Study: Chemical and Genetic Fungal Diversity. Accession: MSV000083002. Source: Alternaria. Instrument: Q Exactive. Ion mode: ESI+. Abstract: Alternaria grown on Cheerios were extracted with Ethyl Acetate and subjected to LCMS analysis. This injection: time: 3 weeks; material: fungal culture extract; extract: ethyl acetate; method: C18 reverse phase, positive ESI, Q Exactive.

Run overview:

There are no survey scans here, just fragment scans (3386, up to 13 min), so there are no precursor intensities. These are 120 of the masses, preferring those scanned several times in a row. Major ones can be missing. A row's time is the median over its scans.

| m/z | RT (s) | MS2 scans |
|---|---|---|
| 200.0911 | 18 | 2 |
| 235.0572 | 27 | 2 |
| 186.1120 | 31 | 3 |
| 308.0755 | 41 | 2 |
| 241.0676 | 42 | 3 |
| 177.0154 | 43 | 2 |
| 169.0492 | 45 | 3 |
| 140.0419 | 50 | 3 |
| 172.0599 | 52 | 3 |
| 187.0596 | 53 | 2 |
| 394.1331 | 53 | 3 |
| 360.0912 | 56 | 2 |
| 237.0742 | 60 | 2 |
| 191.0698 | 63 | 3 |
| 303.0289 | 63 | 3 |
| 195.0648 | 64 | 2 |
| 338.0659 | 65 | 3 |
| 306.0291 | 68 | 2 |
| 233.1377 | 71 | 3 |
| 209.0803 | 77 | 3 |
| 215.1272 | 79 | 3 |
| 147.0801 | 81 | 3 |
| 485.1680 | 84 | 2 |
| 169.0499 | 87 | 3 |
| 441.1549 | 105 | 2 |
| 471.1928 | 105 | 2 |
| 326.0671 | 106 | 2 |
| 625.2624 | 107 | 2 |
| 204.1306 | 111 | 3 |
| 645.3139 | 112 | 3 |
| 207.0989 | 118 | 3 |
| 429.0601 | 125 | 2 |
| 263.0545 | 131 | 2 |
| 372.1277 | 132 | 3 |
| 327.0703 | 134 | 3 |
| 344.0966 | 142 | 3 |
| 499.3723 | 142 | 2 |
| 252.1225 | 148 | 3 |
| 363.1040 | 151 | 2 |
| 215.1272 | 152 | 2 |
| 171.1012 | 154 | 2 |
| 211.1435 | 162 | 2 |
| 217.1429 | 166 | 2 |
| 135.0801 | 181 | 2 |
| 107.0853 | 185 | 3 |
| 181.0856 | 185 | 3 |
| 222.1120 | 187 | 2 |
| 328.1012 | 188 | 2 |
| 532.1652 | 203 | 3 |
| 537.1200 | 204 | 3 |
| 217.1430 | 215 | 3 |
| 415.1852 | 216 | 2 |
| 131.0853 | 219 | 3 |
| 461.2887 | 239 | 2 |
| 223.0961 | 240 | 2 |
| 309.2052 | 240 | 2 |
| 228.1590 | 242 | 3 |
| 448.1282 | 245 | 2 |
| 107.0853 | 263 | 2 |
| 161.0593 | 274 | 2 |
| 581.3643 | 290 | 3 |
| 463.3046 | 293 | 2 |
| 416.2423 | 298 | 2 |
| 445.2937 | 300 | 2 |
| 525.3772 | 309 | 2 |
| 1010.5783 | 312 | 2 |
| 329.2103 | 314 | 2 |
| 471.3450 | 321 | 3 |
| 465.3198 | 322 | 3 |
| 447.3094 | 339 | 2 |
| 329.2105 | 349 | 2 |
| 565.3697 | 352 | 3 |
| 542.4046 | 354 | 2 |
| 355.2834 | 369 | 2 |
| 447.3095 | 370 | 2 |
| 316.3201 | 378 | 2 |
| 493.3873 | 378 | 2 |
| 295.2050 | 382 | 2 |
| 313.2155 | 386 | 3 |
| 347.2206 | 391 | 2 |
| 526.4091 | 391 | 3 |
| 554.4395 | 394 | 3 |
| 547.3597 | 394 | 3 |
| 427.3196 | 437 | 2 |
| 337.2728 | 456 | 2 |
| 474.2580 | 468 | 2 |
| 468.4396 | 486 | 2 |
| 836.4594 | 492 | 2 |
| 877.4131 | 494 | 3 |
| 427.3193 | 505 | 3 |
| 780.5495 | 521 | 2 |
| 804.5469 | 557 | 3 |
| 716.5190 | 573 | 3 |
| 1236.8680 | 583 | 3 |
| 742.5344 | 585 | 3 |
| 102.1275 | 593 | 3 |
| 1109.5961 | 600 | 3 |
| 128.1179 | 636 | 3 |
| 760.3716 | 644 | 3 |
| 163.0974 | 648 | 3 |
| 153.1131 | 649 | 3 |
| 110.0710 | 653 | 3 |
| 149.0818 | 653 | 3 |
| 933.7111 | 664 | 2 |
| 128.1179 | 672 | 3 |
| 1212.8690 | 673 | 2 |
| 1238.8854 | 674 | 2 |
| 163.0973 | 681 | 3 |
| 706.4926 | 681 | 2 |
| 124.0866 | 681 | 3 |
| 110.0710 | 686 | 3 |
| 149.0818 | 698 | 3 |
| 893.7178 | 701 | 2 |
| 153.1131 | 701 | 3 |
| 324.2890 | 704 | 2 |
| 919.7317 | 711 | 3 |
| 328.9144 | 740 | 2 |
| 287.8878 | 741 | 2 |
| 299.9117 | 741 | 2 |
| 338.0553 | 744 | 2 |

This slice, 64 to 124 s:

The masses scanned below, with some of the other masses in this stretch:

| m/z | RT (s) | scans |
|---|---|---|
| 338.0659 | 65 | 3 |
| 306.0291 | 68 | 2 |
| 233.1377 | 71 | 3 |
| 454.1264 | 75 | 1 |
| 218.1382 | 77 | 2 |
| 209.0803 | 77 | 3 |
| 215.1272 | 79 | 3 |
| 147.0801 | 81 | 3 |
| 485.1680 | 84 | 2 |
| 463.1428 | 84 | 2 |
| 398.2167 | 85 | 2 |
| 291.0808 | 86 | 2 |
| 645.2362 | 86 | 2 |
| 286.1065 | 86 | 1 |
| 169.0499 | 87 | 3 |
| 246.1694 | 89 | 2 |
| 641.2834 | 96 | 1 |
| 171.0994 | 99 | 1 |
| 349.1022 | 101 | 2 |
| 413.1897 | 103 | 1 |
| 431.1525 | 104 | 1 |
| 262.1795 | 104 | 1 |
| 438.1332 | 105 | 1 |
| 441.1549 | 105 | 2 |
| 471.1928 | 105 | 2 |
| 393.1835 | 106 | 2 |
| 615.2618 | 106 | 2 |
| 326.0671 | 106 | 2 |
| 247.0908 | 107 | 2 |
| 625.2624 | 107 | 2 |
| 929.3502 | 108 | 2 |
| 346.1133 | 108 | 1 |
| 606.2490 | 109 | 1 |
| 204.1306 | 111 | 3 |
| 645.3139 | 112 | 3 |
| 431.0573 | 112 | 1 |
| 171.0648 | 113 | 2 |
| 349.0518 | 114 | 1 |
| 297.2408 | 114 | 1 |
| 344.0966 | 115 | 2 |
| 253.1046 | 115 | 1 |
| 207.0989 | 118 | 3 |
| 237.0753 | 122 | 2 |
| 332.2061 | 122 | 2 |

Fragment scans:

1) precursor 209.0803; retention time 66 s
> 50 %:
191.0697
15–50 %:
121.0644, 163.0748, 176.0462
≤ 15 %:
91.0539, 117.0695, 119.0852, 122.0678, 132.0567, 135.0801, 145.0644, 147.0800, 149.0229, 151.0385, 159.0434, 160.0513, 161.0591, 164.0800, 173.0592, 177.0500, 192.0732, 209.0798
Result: Level 3: related to the [M+H]+ ion of 1-[4-hydroxy-3-(2-hydroxyethyl)phenyl]ethanone, CC(=O)c1ccc(O)c(CCO)c1, with +CO (+27.9949 Da). So [M+H]+ of C11H12O4. The formula is firmer than the structure.
Peak formulas, by exact mass:
- 91.0539: C7H7+
- 117.0695: C9H9+
- 121.0644: C8H9O+
- 135.0801: C9H11O+
- 145.0644: C10H9O+
- 163.0748: C10H11O2+
- 173.0592: C11H9O2+
- 176.0462: C10H8O3+•
- 191.0697: C11H11O3+
- 209.0798: C11H13O4+ precursor

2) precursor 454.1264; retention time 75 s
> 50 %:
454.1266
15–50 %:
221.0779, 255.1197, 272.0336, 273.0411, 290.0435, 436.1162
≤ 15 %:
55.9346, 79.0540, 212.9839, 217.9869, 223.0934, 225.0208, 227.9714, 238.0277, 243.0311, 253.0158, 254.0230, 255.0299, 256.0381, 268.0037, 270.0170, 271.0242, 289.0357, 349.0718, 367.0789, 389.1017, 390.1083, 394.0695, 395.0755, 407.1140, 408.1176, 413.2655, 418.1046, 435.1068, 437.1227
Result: C20H17FN7O5+ fits the precursor's mass; [M+H]+ of C20H16FN7O5. Structure not assigned.
Peak formulas, by exact mass:
- 79.0540: C6H7+
- 273.0411: C12H6FN4O3+
- 349.0718: C18H10FN4O3+
- 367.0789: C16H11N6O5+
- 389.1017: C19H12FN7O2+•
- 395.0755: C17H10FN7O4+•
- 407.1140: C19H14FN7O3+•
- 418.1046: C20H13FN7O3+
- 435.1068: C20H14FN7O4+•
- 436.1162: C20H15FN7O4+
- 437.1227: C20H16FN7O4+•
- 454.1266: C20H17FN7O5+ precursor

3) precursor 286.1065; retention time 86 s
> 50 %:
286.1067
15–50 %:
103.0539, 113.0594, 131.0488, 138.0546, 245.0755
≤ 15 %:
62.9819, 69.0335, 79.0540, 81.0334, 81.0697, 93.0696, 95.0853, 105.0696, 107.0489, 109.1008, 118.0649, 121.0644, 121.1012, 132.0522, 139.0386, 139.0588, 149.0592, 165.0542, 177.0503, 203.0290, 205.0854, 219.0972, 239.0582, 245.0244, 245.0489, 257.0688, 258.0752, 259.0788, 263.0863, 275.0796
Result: Ion C16H16NO4+, likely [M+H]+ of C16H15NO4; structure open.
Peak formulas, by exact mass:
- 69.0335: C4H5O+
- 79.0540: C6H7+
- 81.0334: C5H5O+
- 81.0697: C6H9+
- 93.0696: C7H9+
- 103.0539: C8H7+
- 105.0696: C8H9+
- 107.0489: C7H7O+
- 113.0594: C6H9O2+
- 118.0649: C8H8N+
- 121.0644: C8H9O+
- 131.0488: C9H7O+
- 138.0546: C7H8NO2+
- 139.0386: C7H7O3+
- 149.0592: C9H9O2+
- 165.0542: C9H9O3+
- 258.0752: C14H12NO4+
- 286.1067: C16H16NO4+ precursor

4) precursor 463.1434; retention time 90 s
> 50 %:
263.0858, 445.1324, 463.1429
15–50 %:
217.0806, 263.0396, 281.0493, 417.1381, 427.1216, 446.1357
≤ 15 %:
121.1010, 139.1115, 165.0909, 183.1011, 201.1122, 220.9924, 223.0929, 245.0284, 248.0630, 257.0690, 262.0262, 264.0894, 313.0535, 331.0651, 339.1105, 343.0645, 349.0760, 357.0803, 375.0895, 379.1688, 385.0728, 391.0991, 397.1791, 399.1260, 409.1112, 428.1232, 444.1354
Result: Mass differences fit H2O to 445.1324, 2 H2O to 427.1216, CH2O2 to 417.1381, 3 H2O to 409.1112. By mass alone: 165.0909 C10H13O2+. Formula: undetermined. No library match.

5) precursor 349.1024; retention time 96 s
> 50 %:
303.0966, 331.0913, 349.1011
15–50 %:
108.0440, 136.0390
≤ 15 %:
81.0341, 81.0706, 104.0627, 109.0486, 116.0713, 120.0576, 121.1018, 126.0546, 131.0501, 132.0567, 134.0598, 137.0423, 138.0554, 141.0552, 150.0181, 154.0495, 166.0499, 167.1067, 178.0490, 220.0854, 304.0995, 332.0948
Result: Composition C16H17N2O7+; not identified further.
Peak formulas, by exact mass:
- 108.0440: C6H6NO+
- 136.0390: C7H6NO2+
- 150.0181: C7H4NO3+
- 303.0966: C15H15N2O5+
- 331.0913: C16H15N2O6+
- 349.1011: C16H17N2O7+ precursor

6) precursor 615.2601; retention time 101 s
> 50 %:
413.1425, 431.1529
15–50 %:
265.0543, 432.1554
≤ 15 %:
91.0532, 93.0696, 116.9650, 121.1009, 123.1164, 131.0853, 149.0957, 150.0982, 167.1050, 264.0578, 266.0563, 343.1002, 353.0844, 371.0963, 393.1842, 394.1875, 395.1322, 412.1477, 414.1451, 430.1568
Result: By mass alone: 149.0957 C10H13O+. Formula: undetermined. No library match.

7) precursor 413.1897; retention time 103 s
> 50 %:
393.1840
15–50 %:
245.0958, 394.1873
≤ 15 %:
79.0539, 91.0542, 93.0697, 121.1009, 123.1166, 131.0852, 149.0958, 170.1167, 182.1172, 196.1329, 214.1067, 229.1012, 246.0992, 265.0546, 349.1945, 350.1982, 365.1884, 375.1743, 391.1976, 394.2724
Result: Mass differences fit HF to 393.1840. By mass alone: 149.0958 C10H13O+. Formula: undetermined. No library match.

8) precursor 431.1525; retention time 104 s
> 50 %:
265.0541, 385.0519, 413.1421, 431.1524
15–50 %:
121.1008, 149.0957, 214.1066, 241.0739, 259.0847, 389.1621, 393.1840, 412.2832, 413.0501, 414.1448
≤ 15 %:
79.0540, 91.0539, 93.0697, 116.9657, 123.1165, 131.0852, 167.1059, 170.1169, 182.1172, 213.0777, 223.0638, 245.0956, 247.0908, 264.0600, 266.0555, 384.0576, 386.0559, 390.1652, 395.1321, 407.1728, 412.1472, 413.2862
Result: Mass differences fit H2O to 413.1421. By mass alone: 170.1169 C9H16NO2+, 149.0957 C10H13O+, 131.0852 C10H11+, 123.1165 C9H15+, 93.0697 C7H9+, 91.0539 C7H7+, 79.0540 C6H7+. Formula: undetermined. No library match.

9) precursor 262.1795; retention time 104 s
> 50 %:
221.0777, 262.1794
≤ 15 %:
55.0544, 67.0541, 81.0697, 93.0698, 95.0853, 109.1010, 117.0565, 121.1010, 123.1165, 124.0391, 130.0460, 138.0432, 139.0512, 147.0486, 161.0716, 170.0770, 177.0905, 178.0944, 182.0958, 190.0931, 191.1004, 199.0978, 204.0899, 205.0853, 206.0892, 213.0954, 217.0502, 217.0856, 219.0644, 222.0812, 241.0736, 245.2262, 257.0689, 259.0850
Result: Tentative composition C16H24NO2+. Some main peaks are unassigned, so the spectrum may be mixed.

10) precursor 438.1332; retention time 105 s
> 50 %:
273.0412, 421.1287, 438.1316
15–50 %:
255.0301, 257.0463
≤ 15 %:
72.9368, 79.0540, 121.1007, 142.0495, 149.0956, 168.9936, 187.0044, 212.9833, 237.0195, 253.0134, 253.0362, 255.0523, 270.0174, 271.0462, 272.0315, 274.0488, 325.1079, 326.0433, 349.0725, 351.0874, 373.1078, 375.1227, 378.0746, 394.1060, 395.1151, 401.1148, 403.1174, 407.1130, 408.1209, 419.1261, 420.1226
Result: Mass differences fit H2O to 420.1226. Formula candidates: C27H20NO5+, score 0.77. If C27H20NO5+: assigned product ions: 420.1226 C27H18NO4+, 408.1209 C26H18NO4+, 394.1060 C25H16NO4+, 142.0495 C6H8NO3+. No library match.

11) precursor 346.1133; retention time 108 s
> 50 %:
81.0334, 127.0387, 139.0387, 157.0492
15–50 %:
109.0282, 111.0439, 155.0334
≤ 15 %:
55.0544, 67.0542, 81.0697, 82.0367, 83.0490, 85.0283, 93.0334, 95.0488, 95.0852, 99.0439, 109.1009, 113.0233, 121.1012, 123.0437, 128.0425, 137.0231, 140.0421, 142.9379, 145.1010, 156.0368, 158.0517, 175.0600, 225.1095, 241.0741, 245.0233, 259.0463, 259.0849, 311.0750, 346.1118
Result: Ion C14H20NO9+, likely [M+NH4]+ of C14H16O9; structure open.
Peak formulas, by exact mass:
- 81.0334: C5H5O+
- 83.0490: C5H7O+
- 85.0283: C4H5O2+
- 109.0282: C6H5O2+
- 111.0439: C6H7O2+
- 127.0387: C6H7O3+
- 137.0231: C7H5O3+
- 139.0387: C7H7O3+
- 155.0334: C7H7O4+
- 157.0492: C7H9O4+
- 346.1118: C14H20NO9+ precursor

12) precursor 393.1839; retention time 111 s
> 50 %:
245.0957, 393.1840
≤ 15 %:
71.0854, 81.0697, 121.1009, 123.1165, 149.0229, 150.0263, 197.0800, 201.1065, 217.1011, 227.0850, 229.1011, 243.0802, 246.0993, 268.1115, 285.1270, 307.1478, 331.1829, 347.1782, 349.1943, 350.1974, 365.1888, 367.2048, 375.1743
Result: Mass differences fit CO2 to 349.1943. By mass alone: 123.1165 C9H15+. Formula candidates: C20H29N2O4S+, score 0.27. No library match.

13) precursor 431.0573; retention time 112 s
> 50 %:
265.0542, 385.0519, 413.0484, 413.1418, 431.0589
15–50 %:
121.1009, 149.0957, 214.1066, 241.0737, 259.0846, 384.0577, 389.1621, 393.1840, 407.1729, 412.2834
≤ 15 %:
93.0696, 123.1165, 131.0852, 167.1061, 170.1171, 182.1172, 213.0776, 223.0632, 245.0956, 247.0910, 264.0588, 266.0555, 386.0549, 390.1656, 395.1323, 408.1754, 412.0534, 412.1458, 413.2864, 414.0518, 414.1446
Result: Mass differences fit CH2O2 to 385.0519. By mass alone: 170.1171 C9H16NO2+, 149.0957 C10H13O+, 131.0852 C10H11+, 123.1165 C9H15+, 93.0696 C7H9+. Formula: undetermined. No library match.

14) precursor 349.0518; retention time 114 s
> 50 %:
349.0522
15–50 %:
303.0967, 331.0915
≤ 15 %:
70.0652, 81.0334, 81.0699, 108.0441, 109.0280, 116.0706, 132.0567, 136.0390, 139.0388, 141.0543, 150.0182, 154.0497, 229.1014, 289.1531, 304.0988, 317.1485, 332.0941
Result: Tentative composition C14H14NaO9+. This ion alone may not settle the call.

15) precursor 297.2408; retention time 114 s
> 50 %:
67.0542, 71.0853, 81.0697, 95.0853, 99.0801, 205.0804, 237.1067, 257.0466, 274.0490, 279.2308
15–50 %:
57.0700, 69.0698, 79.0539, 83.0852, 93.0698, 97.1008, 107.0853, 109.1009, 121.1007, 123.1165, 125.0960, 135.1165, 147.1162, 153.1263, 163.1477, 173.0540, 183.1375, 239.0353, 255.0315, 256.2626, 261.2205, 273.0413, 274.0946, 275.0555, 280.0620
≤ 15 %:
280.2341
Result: Composition C18H33O3+; not identified further.
Peak formulas, by exact mass:
- 57.0700: C4H9+
- 67.0542: C5H7+
- 69.0698: C5H9+
- 71.0853: C5H11+
- 79.0539: C6H7+
- 81.0697: C6H9+
- 83.0852: C6H11+
- 93.0698: C7H9+
- 95.0853: C7H11+
- 97.1008: C7H13+
- 99.0801: C6H11O+
- 107.0853: C8H11+
- 109.1009: C8H13+
- 123.1165: C9H15+
- 125.0960: C8H13O+
- 135.1165: C10H15+
- 147.1162: C11H15+
- 153.1263: C10H17O+
- 163.1477: C12H19+
- 183.1375: C11H19O2+
- 261.2205: C18H29O+
- 279.2308: C18H31O2+

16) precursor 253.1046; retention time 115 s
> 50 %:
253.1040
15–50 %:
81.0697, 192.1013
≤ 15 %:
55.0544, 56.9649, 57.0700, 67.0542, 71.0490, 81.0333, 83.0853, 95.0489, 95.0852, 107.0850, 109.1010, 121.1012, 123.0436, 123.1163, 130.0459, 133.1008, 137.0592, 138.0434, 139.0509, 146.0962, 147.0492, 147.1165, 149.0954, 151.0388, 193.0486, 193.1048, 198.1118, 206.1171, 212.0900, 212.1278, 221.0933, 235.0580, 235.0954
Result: By mass alone: 149.0954 C10H13O+, 146.0962 C10H12N+, 123.1163 C9H15+, 123.0436 C7H7O2+, 109.1010 C8H13+, 107.0850 C8H11+, 95.0852 C7H11+, 95.0489 C6H7O+, 83.0853 C6H11+, 81.0697 C6H9+, 81.0333 C5H5O+, 71.0490 C4H7O+, 67.0542 C5H7+, 57.0700 C4H9+, 55.0544 C4H7+. Formula candidates: C7H18N4O4P+, score 0.31. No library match.

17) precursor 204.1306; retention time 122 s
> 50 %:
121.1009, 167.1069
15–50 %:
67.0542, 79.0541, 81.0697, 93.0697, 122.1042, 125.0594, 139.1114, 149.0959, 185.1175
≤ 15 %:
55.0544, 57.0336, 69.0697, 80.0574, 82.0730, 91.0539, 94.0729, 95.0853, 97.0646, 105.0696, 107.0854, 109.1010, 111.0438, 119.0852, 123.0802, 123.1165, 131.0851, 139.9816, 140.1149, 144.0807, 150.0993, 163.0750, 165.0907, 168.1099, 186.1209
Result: Ion C10H19O4+, likely [M+H]+ of C10H18O4; structure open. The selected precursor is its M+1 isotope peak.

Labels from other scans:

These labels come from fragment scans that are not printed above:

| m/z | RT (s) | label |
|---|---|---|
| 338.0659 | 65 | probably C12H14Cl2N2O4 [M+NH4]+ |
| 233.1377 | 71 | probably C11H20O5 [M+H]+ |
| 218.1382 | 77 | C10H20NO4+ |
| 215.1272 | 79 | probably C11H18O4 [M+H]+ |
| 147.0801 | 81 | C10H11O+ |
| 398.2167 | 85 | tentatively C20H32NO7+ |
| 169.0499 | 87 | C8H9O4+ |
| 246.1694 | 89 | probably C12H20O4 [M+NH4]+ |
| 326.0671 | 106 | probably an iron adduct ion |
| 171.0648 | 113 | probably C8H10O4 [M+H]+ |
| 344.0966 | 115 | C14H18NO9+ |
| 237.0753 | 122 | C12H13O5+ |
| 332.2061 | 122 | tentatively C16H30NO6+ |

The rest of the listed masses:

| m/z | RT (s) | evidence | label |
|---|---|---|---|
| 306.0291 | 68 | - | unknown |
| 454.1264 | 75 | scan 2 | probably C20H16FN7O5 [M+H]+ |
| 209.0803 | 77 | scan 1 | probably C11H12O4 [M+H]+ |
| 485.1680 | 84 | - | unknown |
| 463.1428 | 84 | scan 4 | unknown |
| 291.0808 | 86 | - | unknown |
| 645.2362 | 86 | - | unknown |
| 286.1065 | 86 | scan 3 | probably C16H15NO4 [M+H]+ |
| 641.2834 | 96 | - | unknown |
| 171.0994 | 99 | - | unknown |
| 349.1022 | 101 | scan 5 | C16H17N2O7+ |
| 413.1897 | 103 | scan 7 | unknown |
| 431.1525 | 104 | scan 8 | unknown |
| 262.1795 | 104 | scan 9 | tentatively C16H24NO2+ (the spectrum may be mixed) |
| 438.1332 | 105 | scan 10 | unknown |
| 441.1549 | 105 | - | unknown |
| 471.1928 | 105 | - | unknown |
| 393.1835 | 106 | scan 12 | unknown |
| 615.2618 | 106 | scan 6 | unknown |
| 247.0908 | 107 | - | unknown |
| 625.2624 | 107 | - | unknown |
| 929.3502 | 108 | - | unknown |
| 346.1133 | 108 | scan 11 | probably C14H16O9 [M+NH4]+ |
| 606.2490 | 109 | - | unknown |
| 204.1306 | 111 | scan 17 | perhaps an isotope peak of C10H19O4+ |
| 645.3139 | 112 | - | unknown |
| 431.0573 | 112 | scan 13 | unknown |
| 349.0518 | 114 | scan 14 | tentatively C14H14NaO9+ |
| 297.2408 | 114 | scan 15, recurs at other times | C18H33O3+ (perhaps background, or a peak's tail) |
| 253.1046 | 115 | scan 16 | unknown |
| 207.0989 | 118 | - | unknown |